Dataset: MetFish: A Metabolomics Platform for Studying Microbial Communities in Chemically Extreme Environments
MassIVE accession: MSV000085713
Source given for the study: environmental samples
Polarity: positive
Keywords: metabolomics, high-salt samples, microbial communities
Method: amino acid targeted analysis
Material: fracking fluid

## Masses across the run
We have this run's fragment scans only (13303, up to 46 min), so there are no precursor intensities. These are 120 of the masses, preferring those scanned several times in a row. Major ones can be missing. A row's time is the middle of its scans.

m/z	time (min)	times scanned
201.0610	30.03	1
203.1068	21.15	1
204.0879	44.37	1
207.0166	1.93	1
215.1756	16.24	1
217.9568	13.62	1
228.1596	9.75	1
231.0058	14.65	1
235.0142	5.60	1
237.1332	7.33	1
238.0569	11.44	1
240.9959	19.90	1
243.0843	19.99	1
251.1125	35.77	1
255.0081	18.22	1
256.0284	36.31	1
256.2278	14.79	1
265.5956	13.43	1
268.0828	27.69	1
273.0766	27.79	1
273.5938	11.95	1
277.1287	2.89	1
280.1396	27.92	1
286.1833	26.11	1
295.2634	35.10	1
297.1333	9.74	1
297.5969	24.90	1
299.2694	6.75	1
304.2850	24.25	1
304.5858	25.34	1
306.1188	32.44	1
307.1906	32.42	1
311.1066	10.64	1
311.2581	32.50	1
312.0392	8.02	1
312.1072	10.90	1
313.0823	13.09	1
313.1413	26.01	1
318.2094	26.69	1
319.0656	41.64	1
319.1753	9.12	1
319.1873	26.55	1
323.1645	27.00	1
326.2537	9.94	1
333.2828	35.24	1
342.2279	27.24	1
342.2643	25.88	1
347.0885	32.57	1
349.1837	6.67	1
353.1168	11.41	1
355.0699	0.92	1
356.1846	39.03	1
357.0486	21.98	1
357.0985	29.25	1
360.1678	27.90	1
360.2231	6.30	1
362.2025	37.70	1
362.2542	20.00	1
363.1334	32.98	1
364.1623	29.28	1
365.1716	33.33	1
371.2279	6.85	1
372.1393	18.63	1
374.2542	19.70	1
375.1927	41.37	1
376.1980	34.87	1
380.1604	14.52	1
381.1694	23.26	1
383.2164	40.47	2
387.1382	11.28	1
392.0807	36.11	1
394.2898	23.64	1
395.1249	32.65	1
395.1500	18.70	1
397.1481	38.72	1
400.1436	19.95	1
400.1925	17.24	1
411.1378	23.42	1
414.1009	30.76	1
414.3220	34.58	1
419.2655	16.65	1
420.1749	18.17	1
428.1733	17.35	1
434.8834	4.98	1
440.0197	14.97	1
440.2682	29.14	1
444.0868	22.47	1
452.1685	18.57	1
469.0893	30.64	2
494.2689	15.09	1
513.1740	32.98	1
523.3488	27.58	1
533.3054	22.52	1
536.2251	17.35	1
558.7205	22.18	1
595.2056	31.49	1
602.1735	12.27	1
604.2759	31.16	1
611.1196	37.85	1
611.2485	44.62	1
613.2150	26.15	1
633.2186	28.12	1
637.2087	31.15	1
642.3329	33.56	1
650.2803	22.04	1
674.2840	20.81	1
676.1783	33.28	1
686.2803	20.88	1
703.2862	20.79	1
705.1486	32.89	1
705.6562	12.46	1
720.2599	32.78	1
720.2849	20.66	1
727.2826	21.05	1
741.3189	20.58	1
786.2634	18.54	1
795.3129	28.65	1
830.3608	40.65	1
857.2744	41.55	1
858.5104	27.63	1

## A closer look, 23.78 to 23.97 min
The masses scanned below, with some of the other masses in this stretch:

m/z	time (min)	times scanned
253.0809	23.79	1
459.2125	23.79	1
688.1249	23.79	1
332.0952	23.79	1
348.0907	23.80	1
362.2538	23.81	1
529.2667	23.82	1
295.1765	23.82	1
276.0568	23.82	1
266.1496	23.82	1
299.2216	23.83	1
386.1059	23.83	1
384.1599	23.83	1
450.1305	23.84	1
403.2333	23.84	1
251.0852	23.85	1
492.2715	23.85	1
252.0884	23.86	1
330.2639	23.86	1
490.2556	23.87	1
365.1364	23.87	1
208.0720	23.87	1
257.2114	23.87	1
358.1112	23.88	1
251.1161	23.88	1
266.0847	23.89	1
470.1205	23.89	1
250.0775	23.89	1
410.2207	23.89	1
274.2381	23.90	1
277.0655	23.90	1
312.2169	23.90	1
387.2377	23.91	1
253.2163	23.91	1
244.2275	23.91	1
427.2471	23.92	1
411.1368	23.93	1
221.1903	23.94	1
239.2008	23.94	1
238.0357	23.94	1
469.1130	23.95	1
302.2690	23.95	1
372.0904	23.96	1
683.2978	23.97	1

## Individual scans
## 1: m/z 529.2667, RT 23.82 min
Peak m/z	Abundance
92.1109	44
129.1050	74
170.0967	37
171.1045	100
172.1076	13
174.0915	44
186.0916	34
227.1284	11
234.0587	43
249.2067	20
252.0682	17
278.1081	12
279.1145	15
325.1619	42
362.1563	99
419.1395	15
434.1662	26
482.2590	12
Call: Unknown.

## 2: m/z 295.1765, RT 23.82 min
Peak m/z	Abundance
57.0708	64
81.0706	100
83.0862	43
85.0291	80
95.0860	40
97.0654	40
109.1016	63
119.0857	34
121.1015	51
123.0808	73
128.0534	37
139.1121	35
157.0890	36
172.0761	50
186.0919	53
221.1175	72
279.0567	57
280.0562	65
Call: By mass alone: 123.0808 C8H11O+, 121.1015 C9H13+, 85.0291 C4H5O2+, 81.0706 C6H9+, 57.0708 C4H9+. Candidate ion formulas, none certain: C14H23N4O3+ 0.26; C13H27O7+ 0.09.

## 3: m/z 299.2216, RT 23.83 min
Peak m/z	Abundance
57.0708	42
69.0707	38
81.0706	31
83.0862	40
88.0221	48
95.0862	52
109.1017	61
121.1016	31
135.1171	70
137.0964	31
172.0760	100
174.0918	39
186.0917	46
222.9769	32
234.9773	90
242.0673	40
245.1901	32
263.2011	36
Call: Losses from the precursor: 2 H2O to 263.2011, 3 H2O to 245.1901. Tentative composition C17H31O4+. Confidence 0.81.

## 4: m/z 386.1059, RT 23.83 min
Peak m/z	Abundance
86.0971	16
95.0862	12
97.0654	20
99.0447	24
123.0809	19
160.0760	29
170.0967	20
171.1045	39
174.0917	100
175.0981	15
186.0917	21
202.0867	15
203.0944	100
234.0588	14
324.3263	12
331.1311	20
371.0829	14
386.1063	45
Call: Ion C20H20NO5S+, likely [M+H]+ of C20H19NO5S; structure open. Confidence 0.80.

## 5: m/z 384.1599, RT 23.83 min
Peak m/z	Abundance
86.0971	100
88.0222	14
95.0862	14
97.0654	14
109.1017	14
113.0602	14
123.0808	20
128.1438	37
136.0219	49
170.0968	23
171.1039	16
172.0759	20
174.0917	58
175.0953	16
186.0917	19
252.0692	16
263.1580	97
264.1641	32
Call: By mass alone: 128.1438 C8H18N+, 123.0808 C8H11O+, 113.0602 C6H9O2+, 97.0654 C6H9O+, 86.0971 C5H12N+. Possible markers: 86.0971 (leucine or isoleucine immonium). Candidate ion formulas, none certain: C17H26N3O5S+ 0.20.

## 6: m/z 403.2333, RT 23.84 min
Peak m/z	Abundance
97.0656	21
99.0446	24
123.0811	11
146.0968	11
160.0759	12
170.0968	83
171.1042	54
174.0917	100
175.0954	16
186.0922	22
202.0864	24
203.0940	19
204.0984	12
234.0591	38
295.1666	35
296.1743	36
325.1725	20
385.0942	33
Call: By mass alone: 146.0968 C10H12N+, 123.0811 C8H11O+, 99.0446 C5H7O2+, 97.0656 C6H9O+.

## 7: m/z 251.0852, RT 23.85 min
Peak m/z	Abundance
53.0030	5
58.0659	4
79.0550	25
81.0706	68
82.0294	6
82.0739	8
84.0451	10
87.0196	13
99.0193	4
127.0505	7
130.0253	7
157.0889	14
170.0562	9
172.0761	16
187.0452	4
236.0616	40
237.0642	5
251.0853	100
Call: Tentative composition C12H15N2O2S+. May be an in-source fragment. Confidence 0.85.

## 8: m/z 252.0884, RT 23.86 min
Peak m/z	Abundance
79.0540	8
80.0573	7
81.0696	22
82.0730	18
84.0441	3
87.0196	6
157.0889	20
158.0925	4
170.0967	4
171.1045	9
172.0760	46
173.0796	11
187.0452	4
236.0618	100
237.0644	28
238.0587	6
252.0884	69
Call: Ion C12H15N2O2S+, likely [M+H]+ of C12H14N2O2S; structure open. What was isolated is the M+1 isotope of that ion. Confidence 0.74.

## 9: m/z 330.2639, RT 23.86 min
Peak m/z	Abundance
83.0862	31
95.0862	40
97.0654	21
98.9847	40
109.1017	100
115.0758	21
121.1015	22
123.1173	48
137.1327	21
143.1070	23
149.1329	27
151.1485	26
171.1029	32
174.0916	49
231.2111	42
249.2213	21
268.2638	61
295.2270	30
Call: The ion is C18H36NO4+. Confidence 1.00.

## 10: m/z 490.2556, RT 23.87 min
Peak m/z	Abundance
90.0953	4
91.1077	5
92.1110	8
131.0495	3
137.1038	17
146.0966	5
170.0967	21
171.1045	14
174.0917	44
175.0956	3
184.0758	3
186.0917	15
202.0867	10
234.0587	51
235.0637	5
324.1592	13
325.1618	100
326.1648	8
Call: By mass alone: 146.0966 C10H12N+.

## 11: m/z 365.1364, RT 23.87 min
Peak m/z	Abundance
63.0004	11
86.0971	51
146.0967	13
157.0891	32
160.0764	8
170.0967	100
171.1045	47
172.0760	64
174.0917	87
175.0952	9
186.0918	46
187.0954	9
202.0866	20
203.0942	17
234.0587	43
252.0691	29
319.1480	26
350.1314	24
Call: Probably not a sample metabolite as such: calcium adduct ion, CaC17H27NO3S+. Confidence 0.52.

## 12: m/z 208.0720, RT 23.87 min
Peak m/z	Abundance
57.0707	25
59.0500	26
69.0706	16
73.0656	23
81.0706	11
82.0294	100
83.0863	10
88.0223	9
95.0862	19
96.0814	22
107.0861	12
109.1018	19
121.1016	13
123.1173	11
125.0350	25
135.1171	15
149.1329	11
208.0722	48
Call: Ion C9H10N3O3+, likely [M+H]+ of C9H9N3O3; structure open. Confidence 0.82.

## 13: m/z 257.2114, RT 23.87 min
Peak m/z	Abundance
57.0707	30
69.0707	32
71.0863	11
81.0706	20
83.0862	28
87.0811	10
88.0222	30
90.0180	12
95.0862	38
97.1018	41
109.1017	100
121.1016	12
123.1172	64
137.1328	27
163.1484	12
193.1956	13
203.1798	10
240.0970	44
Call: Ion C15H29O3+, likely [M+H]+ of C15H28O3; structure open. Confidence 0.92.

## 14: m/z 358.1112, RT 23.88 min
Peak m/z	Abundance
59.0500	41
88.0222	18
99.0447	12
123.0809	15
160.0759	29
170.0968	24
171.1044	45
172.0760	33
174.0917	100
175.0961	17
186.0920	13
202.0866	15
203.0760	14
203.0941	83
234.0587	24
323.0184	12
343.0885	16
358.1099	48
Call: Tentative composition C19H20NO4S+. Confidence 0.57.
Ranked candidates for C19H19NO4S [M+H]+:
- COc1ccc2c(c1)c(CCC=O)cn2S(=O)(=O)c1ccc(C)cc1: 0.13
- COc1ccc2c(c(C)cn2S(=O)(=O)c2ccc(C)cc2)c1CC=O: 0.07
- other: 0.80

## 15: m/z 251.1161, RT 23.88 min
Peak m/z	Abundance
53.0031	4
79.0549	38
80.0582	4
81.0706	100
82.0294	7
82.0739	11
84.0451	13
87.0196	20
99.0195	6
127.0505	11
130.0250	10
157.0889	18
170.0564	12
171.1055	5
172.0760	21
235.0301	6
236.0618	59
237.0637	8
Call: By mass alone: 170.0564 C6H8N3O3+, 127.0505 C5H7N2O2+, 84.0451 C4H6NO+, 81.0706 C6H9+, 79.0549 C6H7+.

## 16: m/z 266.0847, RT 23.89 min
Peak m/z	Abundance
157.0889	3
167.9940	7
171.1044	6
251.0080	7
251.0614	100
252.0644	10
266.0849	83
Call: Ion C13H16NO3S+, likely [M+H]+ of C13H15NO3S; structure open. Confidence 0.92. Likely class: Naphthalenes.
Ranked candidates for C13H15NO3S [M+H]+:
- methyl 5-(dimethylamino)naphthalene-1-sulfonate, COS(=O)(=O)c1cccc2c(N(C)C)cccc12: 0.11
- other: 0.89

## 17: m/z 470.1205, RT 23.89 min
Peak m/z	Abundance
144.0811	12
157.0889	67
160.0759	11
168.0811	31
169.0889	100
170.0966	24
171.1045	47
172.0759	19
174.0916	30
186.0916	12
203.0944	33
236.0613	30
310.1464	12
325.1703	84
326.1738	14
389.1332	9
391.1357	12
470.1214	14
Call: Probably not a sample metabolite as such: calcium adduct ion, CaC18H26N2O10+. Confidence 0.52.

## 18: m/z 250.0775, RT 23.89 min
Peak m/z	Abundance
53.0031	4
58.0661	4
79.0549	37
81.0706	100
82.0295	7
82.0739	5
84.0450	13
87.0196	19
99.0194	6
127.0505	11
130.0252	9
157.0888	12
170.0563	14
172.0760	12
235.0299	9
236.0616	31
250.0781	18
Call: No confident match or formula.

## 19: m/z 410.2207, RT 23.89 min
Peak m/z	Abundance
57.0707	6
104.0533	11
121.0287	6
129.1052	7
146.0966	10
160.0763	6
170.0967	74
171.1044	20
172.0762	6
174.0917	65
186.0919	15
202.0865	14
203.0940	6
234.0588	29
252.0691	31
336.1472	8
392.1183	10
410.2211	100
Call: By mass alone: 146.0966 C10H12N+, 57.0707 C4H9+.

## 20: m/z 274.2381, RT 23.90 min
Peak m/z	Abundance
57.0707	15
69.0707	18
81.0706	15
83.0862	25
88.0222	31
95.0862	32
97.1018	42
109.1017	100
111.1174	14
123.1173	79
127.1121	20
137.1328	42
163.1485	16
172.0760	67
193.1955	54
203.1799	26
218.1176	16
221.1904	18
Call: Ion C15H32NO3+, likely [M+NH4]+ of C15H28O3; structure open. Confidence 0.88.

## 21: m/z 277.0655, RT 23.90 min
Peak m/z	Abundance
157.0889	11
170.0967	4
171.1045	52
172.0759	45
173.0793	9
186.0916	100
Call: Candidate ion formulas, none certain: C13H13N2O3S+ 0.30.

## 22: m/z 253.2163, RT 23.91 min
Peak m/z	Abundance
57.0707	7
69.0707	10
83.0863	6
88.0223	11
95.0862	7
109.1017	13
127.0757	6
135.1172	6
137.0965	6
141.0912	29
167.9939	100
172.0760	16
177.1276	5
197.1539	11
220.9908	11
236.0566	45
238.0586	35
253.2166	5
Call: Losses from the precursor: C4H8 to 197.1539. Ion C16H29O2+, likely [M+H]+ of C16H28O2; structure open. Some main peaks are unassigned, so the spectrum may be mixed.

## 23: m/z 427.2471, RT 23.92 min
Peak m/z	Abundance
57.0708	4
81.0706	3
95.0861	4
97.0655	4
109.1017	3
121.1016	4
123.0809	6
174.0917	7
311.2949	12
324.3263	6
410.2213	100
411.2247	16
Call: Losses from the precursor: NH3 to 410.2213. By mass alone: 123.0809 C8H11O+. Candidate ion formulas, none certain: C22H39N2O2S2+ 0.21.

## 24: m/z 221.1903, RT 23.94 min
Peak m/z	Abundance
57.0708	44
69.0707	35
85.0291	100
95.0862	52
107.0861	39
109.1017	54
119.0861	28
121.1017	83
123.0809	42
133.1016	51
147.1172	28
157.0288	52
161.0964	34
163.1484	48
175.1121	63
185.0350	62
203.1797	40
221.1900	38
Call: Comes out with scan 20, and the two masses fit one molecule, C15H28O3, as [M+NH4]+ there and [M+H-2H2O]+ here. So this ion is probably C15H25O+.
Ranked candidates for C15H24O [M+H]+:
- b-Caryophyllene oxide, C=C1CCC2OC2(C)CCC2C1CC2(C)C: 0.13
- other: 0.87

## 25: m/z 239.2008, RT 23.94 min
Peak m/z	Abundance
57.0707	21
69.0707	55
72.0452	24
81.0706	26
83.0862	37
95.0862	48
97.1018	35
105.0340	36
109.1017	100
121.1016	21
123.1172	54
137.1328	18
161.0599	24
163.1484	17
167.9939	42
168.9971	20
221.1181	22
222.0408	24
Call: The ion is C15H27O2+. Confidence 1.00.
Ranked candidates for C15H26O2 [M+H]+:
- 8,12-dimethyltrideca-7,11-dienoic acid, CC(C)=CCCC(C)=CCCCCCC(=O)O: 0.13
- 6,10-dimethylundeca-5,9-dien-2-yl acetate, CC(=O)OC(C)CCC=C(C)CCC=C(C)C: 0.05
- methyl (6E)-7,11-dimethyldodeca-6,10-dienoate, COC(=O)CCCCC=C(C)CCC=C(C)C: 0.05
- other: 0.77

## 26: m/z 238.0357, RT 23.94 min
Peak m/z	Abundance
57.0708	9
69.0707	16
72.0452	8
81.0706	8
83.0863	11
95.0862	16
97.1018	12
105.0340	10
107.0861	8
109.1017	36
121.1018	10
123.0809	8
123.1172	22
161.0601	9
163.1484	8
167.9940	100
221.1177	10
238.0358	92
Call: No annotation.

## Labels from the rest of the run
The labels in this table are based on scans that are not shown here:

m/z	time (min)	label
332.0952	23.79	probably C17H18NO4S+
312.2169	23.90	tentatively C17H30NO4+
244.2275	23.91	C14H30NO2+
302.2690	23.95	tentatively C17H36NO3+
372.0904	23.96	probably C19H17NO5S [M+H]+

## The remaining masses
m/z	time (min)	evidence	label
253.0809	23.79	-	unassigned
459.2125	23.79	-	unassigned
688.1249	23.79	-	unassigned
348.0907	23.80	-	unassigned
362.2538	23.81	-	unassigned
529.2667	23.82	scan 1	unassigned
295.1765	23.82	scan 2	unassigned
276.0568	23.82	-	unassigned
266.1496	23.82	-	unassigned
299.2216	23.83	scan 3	tentatively C17H31O4+
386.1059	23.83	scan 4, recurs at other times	probably C20H19NO5S [M+H]+ (perhaps background, or a peak's tail)
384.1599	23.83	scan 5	unassigned
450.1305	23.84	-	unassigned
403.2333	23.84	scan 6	unassigned
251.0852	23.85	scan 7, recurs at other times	tentatively C12H15N2O2S+ (perhaps background, or a peak's tail)
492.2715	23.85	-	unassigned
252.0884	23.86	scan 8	perhaps an isotope peak of C12H15N2O2S+
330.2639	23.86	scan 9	C18H36NO4+
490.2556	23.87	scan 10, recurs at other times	unassigned (perhaps background, or a peak's tail)
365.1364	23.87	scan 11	probably a calcium adduct ion
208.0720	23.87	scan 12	probably C9H9N3O3 [M+H]+
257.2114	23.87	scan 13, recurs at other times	probably C15H28O3 [M+H]+ (perhaps background, or a peak's tail)
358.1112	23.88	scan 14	tentatively C19H20NO4S+
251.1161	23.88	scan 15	unassigned
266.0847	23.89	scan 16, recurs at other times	probably C13H15NO3S [M+H]+ (perhaps background, or a peak's tail)
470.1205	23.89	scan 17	probably a calcium adduct ion
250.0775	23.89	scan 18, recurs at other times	unassigned (perhaps background, or a peak's tail)
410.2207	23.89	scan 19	unassigned
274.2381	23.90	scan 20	probably C15H28O3 [M+NH4]+
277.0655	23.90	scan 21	unassigned
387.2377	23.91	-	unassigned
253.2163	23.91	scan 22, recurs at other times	probably C16H28O2 [M+H]+ (the spectrum may be mixed) (perhaps background, or a peak's tail)
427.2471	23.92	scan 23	unassigned
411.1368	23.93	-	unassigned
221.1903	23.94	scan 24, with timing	probably [M+H-2H2O]+ of the molecule that gives 274.2381 (C15H28O3)
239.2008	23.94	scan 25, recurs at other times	C15H27O2+ (perhaps background, or a peak's tail)
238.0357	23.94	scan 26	unassigned
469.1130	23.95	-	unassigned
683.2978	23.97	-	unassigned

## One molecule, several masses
- At 23.90 min, 2 masses probably come from one molecule, C15H28O3: 274.2381 [M+NH4]+ and 221.1903 [M+H-2H2O]+.